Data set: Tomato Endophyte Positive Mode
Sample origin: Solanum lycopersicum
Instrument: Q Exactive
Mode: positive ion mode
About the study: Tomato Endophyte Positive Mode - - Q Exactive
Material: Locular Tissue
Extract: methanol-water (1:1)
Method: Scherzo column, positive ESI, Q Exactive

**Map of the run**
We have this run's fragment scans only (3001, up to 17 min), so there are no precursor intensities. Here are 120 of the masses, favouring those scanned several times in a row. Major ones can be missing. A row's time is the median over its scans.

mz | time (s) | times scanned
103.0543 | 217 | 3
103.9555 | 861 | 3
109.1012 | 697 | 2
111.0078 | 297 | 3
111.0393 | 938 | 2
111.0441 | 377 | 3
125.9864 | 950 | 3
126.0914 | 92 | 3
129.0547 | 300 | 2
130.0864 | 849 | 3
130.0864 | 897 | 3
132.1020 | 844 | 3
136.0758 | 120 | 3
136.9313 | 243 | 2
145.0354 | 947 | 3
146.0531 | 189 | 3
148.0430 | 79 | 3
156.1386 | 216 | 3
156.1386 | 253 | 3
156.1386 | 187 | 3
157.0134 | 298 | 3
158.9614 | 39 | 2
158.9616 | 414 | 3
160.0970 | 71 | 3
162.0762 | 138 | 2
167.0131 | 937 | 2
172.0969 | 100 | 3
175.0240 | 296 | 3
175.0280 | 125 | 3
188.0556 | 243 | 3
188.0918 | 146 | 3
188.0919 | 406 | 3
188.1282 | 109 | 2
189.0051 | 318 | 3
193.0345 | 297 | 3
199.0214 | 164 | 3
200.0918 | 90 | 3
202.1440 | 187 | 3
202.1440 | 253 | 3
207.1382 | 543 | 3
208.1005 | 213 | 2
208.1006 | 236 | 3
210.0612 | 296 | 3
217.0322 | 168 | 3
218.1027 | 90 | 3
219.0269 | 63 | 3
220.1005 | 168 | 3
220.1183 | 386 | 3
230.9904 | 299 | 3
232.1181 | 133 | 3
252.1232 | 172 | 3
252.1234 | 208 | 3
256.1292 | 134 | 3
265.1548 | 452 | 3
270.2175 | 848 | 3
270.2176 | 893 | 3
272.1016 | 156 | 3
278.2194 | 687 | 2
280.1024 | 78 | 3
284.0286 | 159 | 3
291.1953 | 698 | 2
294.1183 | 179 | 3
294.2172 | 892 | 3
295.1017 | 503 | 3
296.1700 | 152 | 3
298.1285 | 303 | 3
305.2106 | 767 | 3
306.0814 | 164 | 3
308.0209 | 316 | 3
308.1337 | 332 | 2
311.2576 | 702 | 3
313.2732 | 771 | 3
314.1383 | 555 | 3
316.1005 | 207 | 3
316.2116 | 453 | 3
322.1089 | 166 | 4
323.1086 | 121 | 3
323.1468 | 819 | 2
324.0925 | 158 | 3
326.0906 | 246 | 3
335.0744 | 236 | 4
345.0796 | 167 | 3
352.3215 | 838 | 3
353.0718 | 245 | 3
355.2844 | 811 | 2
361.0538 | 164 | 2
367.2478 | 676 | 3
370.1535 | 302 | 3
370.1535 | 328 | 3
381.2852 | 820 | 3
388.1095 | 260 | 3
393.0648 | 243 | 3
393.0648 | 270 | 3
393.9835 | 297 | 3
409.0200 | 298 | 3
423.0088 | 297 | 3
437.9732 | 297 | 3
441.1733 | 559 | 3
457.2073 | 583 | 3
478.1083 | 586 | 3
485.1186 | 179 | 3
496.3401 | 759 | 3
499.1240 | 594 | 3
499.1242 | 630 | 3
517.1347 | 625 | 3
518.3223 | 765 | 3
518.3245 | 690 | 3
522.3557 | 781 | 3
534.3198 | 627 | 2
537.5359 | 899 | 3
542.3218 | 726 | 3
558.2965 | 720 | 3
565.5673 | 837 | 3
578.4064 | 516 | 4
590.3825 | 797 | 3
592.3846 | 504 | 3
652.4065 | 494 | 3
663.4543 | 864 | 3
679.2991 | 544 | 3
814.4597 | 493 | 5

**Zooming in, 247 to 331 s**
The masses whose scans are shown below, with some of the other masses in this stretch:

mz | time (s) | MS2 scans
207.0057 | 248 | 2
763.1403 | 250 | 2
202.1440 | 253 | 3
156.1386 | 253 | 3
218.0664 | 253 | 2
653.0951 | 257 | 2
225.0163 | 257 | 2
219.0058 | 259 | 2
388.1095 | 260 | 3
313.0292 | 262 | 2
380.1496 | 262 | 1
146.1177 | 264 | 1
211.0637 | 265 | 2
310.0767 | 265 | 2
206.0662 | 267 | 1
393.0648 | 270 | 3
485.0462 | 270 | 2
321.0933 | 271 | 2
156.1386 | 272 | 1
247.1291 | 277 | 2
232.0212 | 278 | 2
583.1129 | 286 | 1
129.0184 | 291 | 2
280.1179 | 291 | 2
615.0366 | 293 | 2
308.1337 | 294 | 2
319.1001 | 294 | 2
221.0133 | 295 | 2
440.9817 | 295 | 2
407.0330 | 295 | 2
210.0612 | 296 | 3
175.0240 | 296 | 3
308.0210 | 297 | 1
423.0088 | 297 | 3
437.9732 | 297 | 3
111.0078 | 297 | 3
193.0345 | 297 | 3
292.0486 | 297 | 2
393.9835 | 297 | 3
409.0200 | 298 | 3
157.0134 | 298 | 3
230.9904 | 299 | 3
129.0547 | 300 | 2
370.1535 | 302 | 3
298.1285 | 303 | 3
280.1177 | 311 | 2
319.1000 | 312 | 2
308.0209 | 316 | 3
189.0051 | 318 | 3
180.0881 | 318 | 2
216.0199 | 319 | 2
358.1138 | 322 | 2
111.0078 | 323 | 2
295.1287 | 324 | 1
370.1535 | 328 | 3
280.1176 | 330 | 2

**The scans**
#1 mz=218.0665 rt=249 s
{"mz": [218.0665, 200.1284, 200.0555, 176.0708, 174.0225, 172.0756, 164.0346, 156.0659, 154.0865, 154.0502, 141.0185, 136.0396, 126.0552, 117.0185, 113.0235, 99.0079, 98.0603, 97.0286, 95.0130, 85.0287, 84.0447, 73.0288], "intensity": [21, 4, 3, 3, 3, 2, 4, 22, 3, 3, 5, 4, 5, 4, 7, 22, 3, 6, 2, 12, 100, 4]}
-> The ion is C8H12NO6+.
Possible structures (probability): CC1=NC2C(O1)OC(C(=O)O)C(O)C2O as [M+H]+ 9%; C#CNC1OC(C(=O)O)C(O)C(O)C1O as [M+H]+ (in silico) 6%; N-acetyl-3,4,5,6-tetrahydroxyoxane-2-carboxamide, CC(=O)NC(=O)C1OC(O)C(O)C(O)C1O as [M+H-H2O]+ 3%; something else 82%
Assigned peaks: m/z 84.0447 C4H6NO+; m/z 85.0287 C4H5O2+; m/z 97.0286 C5H5O2+; m/z 99.0079 C4H3O3+; m/z 113.0235 C5H5O3+; m/z 117.0185 C4H5O4+; m/z 126.0552 C6H8NO2+ (loss of C2H4O4); m/z 136.0396 C7H6NO2+; m/z 141.0185 C6H5O4+ (loss of C2H7NO2); m/z 156.0659 C7H10NO3+ (loss of CH2O3); m/z 218.0665 C8H12NO6+ (precursor)

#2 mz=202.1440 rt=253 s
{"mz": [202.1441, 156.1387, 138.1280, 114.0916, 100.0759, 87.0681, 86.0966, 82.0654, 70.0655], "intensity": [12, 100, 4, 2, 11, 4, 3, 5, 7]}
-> Likely formula C10H19NO3 ([M+H]+, ion C10H20NO3+). Class: Carboxylic acids and derivatives.
Possible structures for C10H19NO3 [M+H]+ (probability): CC(=O)C(C)NC(CC(C)C)C(=O)O (in silico) 8%; CCC(C)C(NC(C)C(C)=O)C(=O)O (in silico) 7%; something else 85%
Assigned peaks: m/z 70.0655 C4H8N+; m/z 82.0654 C5H8N+; m/z 100.0759 C5H10NO+; m/z 138.1280 C9H16N+ (loss of CH2O2 + H2O); m/z 156.1387 C9H18NO+ (loss of CH2O2); m/z 202.1441 C10H20NO3+ (precursor)

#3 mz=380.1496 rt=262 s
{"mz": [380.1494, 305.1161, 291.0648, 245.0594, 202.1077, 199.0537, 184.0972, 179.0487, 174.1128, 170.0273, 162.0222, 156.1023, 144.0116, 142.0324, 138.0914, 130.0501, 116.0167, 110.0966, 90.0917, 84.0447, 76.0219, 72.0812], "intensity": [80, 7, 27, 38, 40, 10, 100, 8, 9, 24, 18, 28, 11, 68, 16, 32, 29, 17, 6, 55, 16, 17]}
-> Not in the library, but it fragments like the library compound (CC(CO)NC(CCC(=O)NC(CS)C(=O)NCC(=O)O)C(=O)O) offset by +14.0157 = +CH2. Ion C14H26N3O7S+, neutral C14H25N3O7S. Suggests one more CH2 (methylated form or homolog).
Assigned peaks: m/z 76.0219 C2H6NS+; m/z 84.0447 C4H6NO+; m/z 90.0917 C4H12NO+; m/z 110.0966 C7H12N+; m/z 116.0167 C4H6NOS+; m/z 130.0501 C5H8NO3+; m/z 138.0914 C8H12NO+; m/z 142.0324 C6H8NOS+; m/z 144.0116 C5H6NO2S+; m/z 156.1023 C8H14NO2+; m/z 162.0222 C5H8NO3S+; m/z 170.0273 C7H8NO2S+; m/z 174.1128 C8H16NO3+; m/z 184.0972 C9H14NO3+; m/z 199.0537 C8H11N2O2S+; m/z 202.1077 C9H16NO4+; m/z 245.0594 C9H13N2O4S+; m/z 291.0648 C10H15N2O6S+ (loss of C4H11NO); m/z 305.1161 C12H21N2O5S+ (loss of C2H5NO2); m/z 380.1494 C14H26N3O7S+ (precursor)

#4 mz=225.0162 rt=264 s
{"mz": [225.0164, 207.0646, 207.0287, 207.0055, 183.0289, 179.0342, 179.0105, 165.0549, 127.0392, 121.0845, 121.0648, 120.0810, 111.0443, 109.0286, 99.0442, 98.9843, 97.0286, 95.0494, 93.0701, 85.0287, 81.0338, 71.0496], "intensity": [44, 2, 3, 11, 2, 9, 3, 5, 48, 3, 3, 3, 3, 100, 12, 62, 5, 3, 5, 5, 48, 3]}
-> The ion is C6H10O7P+.
Possible structures (probability): O=P1(O)OCC2OC(O)C(O)C(O)C2O1 as [M+H-H2O]+ 6%; O=C1C=CC(C(O)COP(=O)(O)O)O1 as [M+H]+ 4%; O=C1COP(=O)(O)OCC(O)C(O)C1O as [M+H-H2O]+ 4%; something else 86%
Assigned peaks: m/z 81.0338 C5H5O+; m/z 85.0287 C4H5O2+; m/z 97.0286 C5H5O2+; m/z 98.9843 H4O4P+; m/z 99.0442 C5H7O2+; m/z 109.0286 C6H5O2+; m/z 127.0392 C6H7O3+ (loss of H3PO4); m/z 207.0055 C6H8O6P+ (loss of H2O); m/z 225.0164 C6H10O7P+ (precursor)

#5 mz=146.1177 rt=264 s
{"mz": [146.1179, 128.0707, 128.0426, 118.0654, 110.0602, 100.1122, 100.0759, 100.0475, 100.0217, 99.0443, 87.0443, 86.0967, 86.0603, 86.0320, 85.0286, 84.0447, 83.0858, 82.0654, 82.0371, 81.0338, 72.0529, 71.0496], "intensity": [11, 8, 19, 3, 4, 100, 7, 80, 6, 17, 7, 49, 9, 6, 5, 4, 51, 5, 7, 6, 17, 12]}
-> The ion is C7H16NO2+.
Assigned peaks: m/z 71.0496 C4H7O+ (loss of C3H9NO); m/z 82.0654 C5H8N+; m/z 83.0858 C6H11+ (loss of CH5NO2); m/z 84.0447 C4H6NO+; m/z 86.0603 C4H8NO+ (loss of C3H8O); m/z 86.0967 C5H12N+ (loss of C2H4O2); m/z 87.0443 C4H7O2+ (loss of C3H9N); m/z 100.0759 C5H10NO+ (loss of C2H6O); m/z 100.1122 C6H14N+ (loss of CH2O2); m/z 146.1179 C7H16NO2+ (precursor)

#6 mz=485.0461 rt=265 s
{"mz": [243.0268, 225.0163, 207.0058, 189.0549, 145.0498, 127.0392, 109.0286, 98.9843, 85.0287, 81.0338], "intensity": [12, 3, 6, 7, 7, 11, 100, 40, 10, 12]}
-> The ion is C12H23O16P2+.
Possible structures for C12H24O17P2 [M+H-H2O]+ (probability): O=P(O)(O)OCC1OC(OC2C(COP(=O)(O)O)OC(O)C(O)C2O)C(O)C(O)C1O 14%; O=P(O)(O)OCC1OC(OP(=O)(O)OCC2OC(O)C(O)C(O)C2O)C(O)C(O)C1O 10%; something else 76%
Assigned peaks: m/z 81.0338 C5H5O+; m/z 85.0287 C4H5O2+; m/z 98.9843 H4O4P+; m/z 109.0286 C6H5O2+; m/z 127.0392 C6H7O3+; m/z 145.0498 C6H9O4+; m/z 189.0549 C11H9O3+; m/z 207.0058 C6H8O6P+; m/z 243.0268 C6H12O8P+

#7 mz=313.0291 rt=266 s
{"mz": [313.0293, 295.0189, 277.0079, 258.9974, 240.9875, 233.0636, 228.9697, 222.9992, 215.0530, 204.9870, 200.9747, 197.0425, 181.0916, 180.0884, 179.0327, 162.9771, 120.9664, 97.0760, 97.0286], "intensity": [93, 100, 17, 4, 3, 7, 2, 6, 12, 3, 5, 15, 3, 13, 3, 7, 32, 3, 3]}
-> Likely formula C7H15O10P ([M+Na]+, ion C7H15NaO10P+).
Possible structures for C7H15O10P [M+Na]+ (probability): Sedoheptulose 7-phosphate, O=C(CO)C(O)C(O)C(O)C(O)COP(=O)(O)O 35%; O=P(O)(O)OCC1OC(O)(CO)C(O)C(O)C1O 10%; O=P(O)(O)OC1C(O)OC(C(O)CO)C(O)C1O 4%; something else 51%
Assigned peaks: m/z 162.9771 C2H5NaO5P+; m/z 215.0530 C7H12NaO6+ (loss of H3PO4); m/z 233.0636 C7H14NaO7+ (loss of HPO3); m/z 295.0189 C7H13NaO9P+ (loss of H2O); m/z 313.0293 C7H15NaO10P+ (precursor)

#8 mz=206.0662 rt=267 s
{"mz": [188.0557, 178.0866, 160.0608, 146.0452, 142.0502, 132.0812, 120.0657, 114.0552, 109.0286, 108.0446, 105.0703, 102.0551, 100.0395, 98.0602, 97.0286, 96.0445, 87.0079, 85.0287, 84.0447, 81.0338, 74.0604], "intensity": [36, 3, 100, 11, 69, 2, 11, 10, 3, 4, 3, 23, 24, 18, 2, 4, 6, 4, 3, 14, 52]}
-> Likely formula C7H11NO6 ([M+H]+, ion C7H12NO6+).
Possible structures for C7H11NO6 [M+H]+ (probability): CC(O)C(NC(=O)CC(=O)O)C(=O)O (in silico) 19%; 2-amino-4-(2-carboxyacetyl)oxybutanoic acid, NC(CCOC(=O)CC(=O)O)C(=O)O 6%; something else 75%
Assigned peaks: m/z 74.0604 C3H8NO+; m/z 81.0338 C5H5O+; m/z 87.0079 C3H3O3+; m/z 98.0602 C5H8NO+; m/z 100.0395 C4H6NO2+; m/z 102.0551 C4H8NO2+; m/z 114.0552 C5H8NO2+ (loss of C2H4O4); m/z 120.0657 C4H10NO3+ (loss of C3H2O3); m/z 142.0502 C6H8NO3+ (loss of CH2O2 + H2O); m/z 146.0452 C5H8NO4+ (loss of C2H4O2); m/z 160.0608 C6H10NO4+ (loss of CH2O2); m/z 188.0557 C7H10NO5+ (loss of H2O)

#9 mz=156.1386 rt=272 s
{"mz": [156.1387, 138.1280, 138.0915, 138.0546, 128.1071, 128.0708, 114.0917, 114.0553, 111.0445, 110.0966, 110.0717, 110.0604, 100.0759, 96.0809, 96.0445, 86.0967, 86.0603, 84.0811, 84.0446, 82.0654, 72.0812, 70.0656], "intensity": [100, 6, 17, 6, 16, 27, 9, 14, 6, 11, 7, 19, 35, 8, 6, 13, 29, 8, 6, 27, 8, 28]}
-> The ion is C9H18NO+.
Assigned peaks: m/z 70.0656 C4H8N+ (loss of C5H10O); m/z 72.0812 C4H10N+ (loss of C5H8O); m/z 82.0654 C5H8N+ (loss of C4H10O); m/z 84.0446 C4H6NO+ (loss of C5H12); m/z 84.0811 C5H10N+ (loss of C4H8O); m/z 86.0603 C4H8NO+ (loss of C5H10); m/z 86.0967 C5H12N+ (loss of C4H6O); m/z 96.0809 C6H10N+ (loss of C3H8O); m/z 100.0759 C5H10NO+ (loss of C4H8); m/z 110.0966 C7H12N+ (loss of C2H6O); m/z 114.0917 C6H12NO+ (loss of C3H6); m/z 128.1071 C7H14NO+ (loss of C2H4); m/z 138.1280 C9H16N+ (loss of H2O); m/z 156.1387 C9H18NO+ (precursor)

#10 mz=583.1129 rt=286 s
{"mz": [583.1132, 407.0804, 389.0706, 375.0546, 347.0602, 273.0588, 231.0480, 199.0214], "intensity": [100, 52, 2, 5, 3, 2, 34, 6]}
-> Tentative composition C19H28NaO19+.
Possible structures for C19H28O19 [M+Na]+ (probability): COC(=O)C1OC(OC2C(C(=O)O)OC(OC3C(C(=O)O)OC(O)C(O)C3O)C(O)C2O)C(O)C(O)C1O 4%; COC(=O)C1OC(OC2C(C(=O)OC3OC(C(=O)O)C(O)C(O)C3O)OC(O)C(O)C2O)C(O)C(O)C1O (in silico) 3%; COC(=O)C1OC(O)C(O)C(O)C1OC1OC(C(=O)O)C(OC2OC(C(=O)O)C(O)C(O)C2O)C(O)C1O (in silico) 3%; something else 90%
Assigned peaks: m/z 199.0214 C6H8NaO6+; m/z 231.0480 C7H12NaO7+; m/z 273.0588 C9H14NaO8+; m/z 407.0804 C13H20NaO13+; m/z 583.1132 C19H28NaO19+ (precursor)

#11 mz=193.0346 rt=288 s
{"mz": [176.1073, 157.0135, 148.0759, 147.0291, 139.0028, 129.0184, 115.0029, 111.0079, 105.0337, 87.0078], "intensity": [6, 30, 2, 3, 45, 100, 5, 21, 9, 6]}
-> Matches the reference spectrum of Citric acid. Formula C6H8O7, ion [M+H]+, structure O=C(O)CC(O)(CC(=O)O)C(=O)O. Isomers are not excluded.
Assigned peaks: m/z 87.0078 C3H3O3+; m/z 111.0079 C5H3O3+; m/z 115.0029 C4H3O4+ (loss of C2H6O3); m/z 129.0184 C5H5O4+ (loss of CH2O2 + H2O); m/z 147.0291 C5H7O5+ (loss of CH2O2); m/z 157.0135 C6H5O5+ (loss of 2 H2O)

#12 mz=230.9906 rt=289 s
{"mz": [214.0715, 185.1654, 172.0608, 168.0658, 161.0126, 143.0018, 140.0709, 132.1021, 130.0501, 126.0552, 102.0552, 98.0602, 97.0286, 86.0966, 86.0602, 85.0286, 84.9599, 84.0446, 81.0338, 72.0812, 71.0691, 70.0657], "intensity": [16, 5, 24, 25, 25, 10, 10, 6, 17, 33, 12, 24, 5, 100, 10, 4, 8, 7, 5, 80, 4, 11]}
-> Comes out with scan 11, and together they fit one molecule, C6H8O7, as [M+H]+ there and [M+K]+ here. Going by this scan only: No formula scored well. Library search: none.

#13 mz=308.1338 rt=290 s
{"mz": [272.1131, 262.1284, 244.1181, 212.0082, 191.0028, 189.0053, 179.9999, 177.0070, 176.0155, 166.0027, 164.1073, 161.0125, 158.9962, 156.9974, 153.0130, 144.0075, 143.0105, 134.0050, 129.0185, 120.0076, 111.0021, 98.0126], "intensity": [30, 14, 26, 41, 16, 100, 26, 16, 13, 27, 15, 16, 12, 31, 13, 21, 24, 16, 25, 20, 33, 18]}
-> Tentative composition C12H22NO8+. This scan alone may not settle the call. Much of the strong signal is not assigned to this ion.

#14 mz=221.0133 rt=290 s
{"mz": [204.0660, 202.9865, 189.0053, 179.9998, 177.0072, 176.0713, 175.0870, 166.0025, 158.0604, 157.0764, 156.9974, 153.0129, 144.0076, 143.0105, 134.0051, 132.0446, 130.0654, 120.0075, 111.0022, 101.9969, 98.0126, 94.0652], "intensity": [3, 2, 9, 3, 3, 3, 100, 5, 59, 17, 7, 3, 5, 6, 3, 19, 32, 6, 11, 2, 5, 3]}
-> No formula scored well. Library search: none.

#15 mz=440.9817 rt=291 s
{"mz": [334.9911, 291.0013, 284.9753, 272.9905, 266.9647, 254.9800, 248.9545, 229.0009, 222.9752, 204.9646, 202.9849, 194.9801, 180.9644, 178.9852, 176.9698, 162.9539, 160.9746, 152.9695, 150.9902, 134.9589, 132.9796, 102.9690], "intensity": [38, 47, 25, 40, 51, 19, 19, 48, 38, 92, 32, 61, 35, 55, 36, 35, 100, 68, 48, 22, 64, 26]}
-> Likely inorganic or metal-containing ion.

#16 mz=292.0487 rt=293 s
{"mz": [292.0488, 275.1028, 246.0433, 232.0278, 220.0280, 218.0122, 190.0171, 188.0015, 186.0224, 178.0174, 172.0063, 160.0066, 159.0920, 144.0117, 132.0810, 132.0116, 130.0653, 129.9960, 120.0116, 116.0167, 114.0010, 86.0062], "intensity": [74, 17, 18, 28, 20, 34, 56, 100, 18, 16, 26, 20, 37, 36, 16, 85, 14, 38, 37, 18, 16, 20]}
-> Tentative composition C10H14NO7S+. This scan alone may not settle the call.
Assigned peaks: m/z 86.0062 C3H4NS+; m/z 114.0010 C4H4NOS+; m/z 116.0167 C4H6NOS+; m/z 120.0116 C3H6NO2S+; m/z 129.9960 C4H4NO2S+; m/z 130.0653 C9H8N+; m/z 132.0116 C4H6NO2S+; m/z 132.0810 C9H10N+; m/z 144.0117 C5H6NO2S+; m/z 160.0066 C5H6NO3S+; m/z 172.0063 C6H6NO3S+; m/z 178.0174 C5H8NO4S+; m/z 186.0224 C7H8NO3S+; m/z 188.0015 C6H6NO4S+; m/z 190.0171 C6H8NO4S+; m/z 218.0122 C7H8NO5S+ (loss of C3H6O2); m/z 220.0280 C7H10NO5S+ (loss of C3H4O2); m/z 232.0278 C8H10NO5S+ (loss of C2H4O2); m/z 246.0433 C9H12NO5S+ (loss of CH2O2); m/z 292.0488 C10H14NO7S+ (precursor)

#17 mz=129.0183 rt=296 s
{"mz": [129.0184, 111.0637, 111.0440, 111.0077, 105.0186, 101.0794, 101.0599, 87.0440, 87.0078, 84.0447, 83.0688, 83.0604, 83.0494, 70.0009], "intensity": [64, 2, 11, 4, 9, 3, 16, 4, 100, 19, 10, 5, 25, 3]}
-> Tentative composition C5H5O4+.
Possible structures (probability): 2-methylidene-1,3-dioxane-4,6-dione, C=C1OC(=O)CC(=O)O1 as [M+H]+ 5%; Acetonedicarboxylic acid, O=C(O)CC(=O)CC(=O)O as [M+H-H2O]+ 5%; 3-acetyloxy-3-oxopropanoic acid, CC(=O)OC(=O)CC(=O)O as [M+H-H2O]+ 4%; 1,4-dioxepine-5,7-dione, O=C1CC(=O)OC=CO1 as [M+H]+ 3%; something else 83%
Assigned peaks: m/z 87.0078 C3H3O3+ (loss of C2H2O); m/z 129.0184 C5H5O4+ (precursor)

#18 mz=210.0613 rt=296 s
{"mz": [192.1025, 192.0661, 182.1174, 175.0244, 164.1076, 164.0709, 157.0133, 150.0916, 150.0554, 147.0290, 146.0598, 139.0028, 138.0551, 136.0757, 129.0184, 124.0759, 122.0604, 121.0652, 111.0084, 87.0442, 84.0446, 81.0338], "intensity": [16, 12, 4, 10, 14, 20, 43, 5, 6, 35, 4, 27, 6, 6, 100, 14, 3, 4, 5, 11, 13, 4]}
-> Comes out with scan 11, and together they fit one molecule, C6H8O7, as [M+H]+ there and [M+NH4]+ here. Likely Citric acid, O=C(O)CC(O)(CC(=O)O)C(=O)O (C6H8O7, [M+NH4]+). Class: Carboxylic acids and derivatives.
Possible structures for C6H8O7 [M+NH4]+ (probability): Citric acid, O=C(O)CC(O)(CC(=O)O)C(=O)O 87%; something else 13%
Assigned peaks: m/z 81.0338 C5H5O+; m/z 87.0442 C4H7O2+; m/z 111.0084 C5H3O3+; m/z 129.0184 C5H5O4+; m/z 147.0290 C5H7O5+ (loss of CH5NO2); m/z 157.0133 C6H5O5+ (loss of 2 H2O + NH3); m/z 175.0244 C6H7O6+ (loss of H2O + NH3)

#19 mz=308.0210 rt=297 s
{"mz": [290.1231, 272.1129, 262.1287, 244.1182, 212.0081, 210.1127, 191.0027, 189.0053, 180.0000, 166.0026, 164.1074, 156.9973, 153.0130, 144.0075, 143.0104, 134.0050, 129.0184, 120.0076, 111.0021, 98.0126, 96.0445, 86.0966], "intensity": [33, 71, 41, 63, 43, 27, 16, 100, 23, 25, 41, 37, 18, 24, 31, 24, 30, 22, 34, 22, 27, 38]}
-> Low-mass fragments fit 129.0184 C5H5O4+, 96.0445 C5H6NO+, 86.0966 C5H12N+. No formula scored well. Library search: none.

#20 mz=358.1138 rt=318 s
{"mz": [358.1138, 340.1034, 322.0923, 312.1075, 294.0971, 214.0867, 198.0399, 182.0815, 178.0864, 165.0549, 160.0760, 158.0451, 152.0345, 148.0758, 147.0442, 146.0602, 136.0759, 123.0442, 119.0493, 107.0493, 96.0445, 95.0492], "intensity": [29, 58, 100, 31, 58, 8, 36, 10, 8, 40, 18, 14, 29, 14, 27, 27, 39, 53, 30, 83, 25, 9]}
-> Likely formula C15H19NO9 ([M+H]+, ion C15H20NO9+).
Possible structures for C15H19NO9 [M+H]+ (probability): O=C(O)C(Cc1ccc(O)cc1)NC(=O)C1OC(O)C(O)C(O)C1O (in silico) 17%; something else 83%
Assigned peaks: m/z 95.0492 C6H7O+; m/z 96.0445 C5H6NO+; m/z 107.0493 C7H7O+; m/z 119.0493 C8H7O+; m/z 123.0442 C7H7O2+; m/z 136.0759 C8H10NO+; m/z 146.0602 C9H8NO+; m/z 147.0442 C9H7O2+; m/z 148.0758 C9H10NO+; m/z 152.0345 C7H6NO3+; m/z 158.0451 C6H8NO4+; m/z 160.0760 C10H10NO+; m/z 165.0549 C9H9O3+; m/z 178.0864 C10H12NO2+; m/z 182.0815 C9H12NO3+; m/z 198.0399 C8H8NO5+; m/z 214.0867 C13H12NO2+; m/z 294.0971 C14H16NO6+ (loss of CH2O2 + H2O); m/z 312.1075 C14H18NO7+ (loss of CH2O2); m/z 322.0923 C15H16NO7+ (loss of 2 H2O); m/z 340.1034 C15H18NO8+ (loss of H2O); m/z 358.1138 C15H20NO9+ (precursor)

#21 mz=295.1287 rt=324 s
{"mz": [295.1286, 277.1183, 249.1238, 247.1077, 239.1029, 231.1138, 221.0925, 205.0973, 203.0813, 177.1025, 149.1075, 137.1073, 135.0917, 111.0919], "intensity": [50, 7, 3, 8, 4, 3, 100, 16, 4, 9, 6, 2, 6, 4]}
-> The ion is C14H19N2O5+.
Assigned peaks: m/z 135.0917 C8H11N2+; m/z 149.1075 C9H13N2+; m/z 177.1025 C10H13N2O+; m/z 205.0973 C11H13N2O2+ (loss of C3H6O3); m/z 221.0925 C11H13N2O3+ (loss of C3H6O2); m/z 247.1077 C13H15N2O3+ (loss of CH4O2); m/z 277.1183 C14H17N2O4+ (loss of H2O); m/z 295.1286 C14H19N2O5+ (precursor)

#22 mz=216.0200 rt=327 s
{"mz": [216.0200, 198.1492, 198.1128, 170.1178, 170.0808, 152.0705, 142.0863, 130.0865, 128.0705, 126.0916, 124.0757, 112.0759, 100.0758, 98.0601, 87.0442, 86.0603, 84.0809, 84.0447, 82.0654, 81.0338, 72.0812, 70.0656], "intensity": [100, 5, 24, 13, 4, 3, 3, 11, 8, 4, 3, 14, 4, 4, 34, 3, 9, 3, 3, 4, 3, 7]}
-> No formula scored well. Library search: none.

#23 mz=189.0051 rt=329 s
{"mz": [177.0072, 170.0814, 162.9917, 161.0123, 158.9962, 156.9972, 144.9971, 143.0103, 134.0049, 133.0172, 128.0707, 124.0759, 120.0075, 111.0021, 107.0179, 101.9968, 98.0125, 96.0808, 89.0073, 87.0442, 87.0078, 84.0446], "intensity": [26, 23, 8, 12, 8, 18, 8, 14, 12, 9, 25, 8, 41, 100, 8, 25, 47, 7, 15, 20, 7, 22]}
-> Low-mass fragments fit 87.0078 C3H3O3+, 84.0446 C4H6NO+. No formula scored well. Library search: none.

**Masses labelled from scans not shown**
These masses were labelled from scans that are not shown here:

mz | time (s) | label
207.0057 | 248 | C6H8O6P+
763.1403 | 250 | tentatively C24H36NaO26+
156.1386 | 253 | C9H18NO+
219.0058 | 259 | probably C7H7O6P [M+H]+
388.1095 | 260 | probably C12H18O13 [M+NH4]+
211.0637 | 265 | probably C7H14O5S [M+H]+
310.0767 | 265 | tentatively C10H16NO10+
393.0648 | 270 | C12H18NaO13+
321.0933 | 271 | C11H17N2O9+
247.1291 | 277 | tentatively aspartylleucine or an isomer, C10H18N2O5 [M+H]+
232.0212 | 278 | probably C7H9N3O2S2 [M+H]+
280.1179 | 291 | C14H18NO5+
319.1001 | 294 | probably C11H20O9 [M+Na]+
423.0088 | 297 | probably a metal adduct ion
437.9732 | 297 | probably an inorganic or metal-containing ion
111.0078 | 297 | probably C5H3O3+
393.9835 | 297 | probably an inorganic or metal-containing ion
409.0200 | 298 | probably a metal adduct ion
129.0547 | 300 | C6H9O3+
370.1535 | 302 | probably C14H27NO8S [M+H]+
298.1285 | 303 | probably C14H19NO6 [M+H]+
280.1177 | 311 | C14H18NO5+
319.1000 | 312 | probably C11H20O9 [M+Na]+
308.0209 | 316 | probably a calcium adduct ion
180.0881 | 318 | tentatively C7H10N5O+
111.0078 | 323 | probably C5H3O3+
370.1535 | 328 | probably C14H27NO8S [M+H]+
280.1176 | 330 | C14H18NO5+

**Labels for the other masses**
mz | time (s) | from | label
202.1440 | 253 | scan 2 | probably C10H19NO3 [M+H]+
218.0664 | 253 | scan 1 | C8H12NO6+
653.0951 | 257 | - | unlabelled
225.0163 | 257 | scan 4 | C6H10O7P+
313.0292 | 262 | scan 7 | probably C7H15O10P [M+Na]+
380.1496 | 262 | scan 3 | C14H26N3O7S+
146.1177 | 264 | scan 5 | C7H16NO2+
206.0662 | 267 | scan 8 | probably C7H11NO6 [M+H]+
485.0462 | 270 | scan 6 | C12H23O16P2+
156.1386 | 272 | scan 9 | C9H18NO+
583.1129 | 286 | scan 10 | tentatively C19H28NaO19+
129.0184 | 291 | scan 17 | tentatively C5H5O4+
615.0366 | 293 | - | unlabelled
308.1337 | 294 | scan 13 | tentatively C12H22NO8+ (the spectrum may be mixed)
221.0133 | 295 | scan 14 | unlabelled
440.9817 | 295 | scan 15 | probably an inorganic or metal-containing ion
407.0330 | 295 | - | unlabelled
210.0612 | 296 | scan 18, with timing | probably [M+NH4]+ of the molecule that gives 193.0345 (putatively Citric acid)
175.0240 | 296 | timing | probably [M+H-H2O]+ of the molecule that gives 193.0345 (putatively Citric acid)
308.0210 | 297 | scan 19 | unlabelled
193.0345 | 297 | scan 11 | putatively Citric acid, C6H8O7 [M+H]+
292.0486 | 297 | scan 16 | tentatively C10H14NO7S+
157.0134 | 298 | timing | probably [M+H-2H2O]+ of the molecule that gives 193.0345 (putatively Citric acid)
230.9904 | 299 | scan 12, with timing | probably [M+K]+ of the molecule that gives 193.0345 (putatively Citric acid)
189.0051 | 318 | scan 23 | unlabelled
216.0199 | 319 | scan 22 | unlabelled
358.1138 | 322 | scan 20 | probably C15H19NO9 [M+H]+
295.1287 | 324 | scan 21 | C14H19N2O5+

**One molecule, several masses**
- At 297 s, 5 masses probably come from one molecule, putatively Citric acid (C6H8O7): 193.0345 [M+H]+, 210.0612 [M+NH4]+, 230.9904 [M+K]+, 175.0240 [M+H-H2O]+ and 157.0134 [M+H-2H2O]+.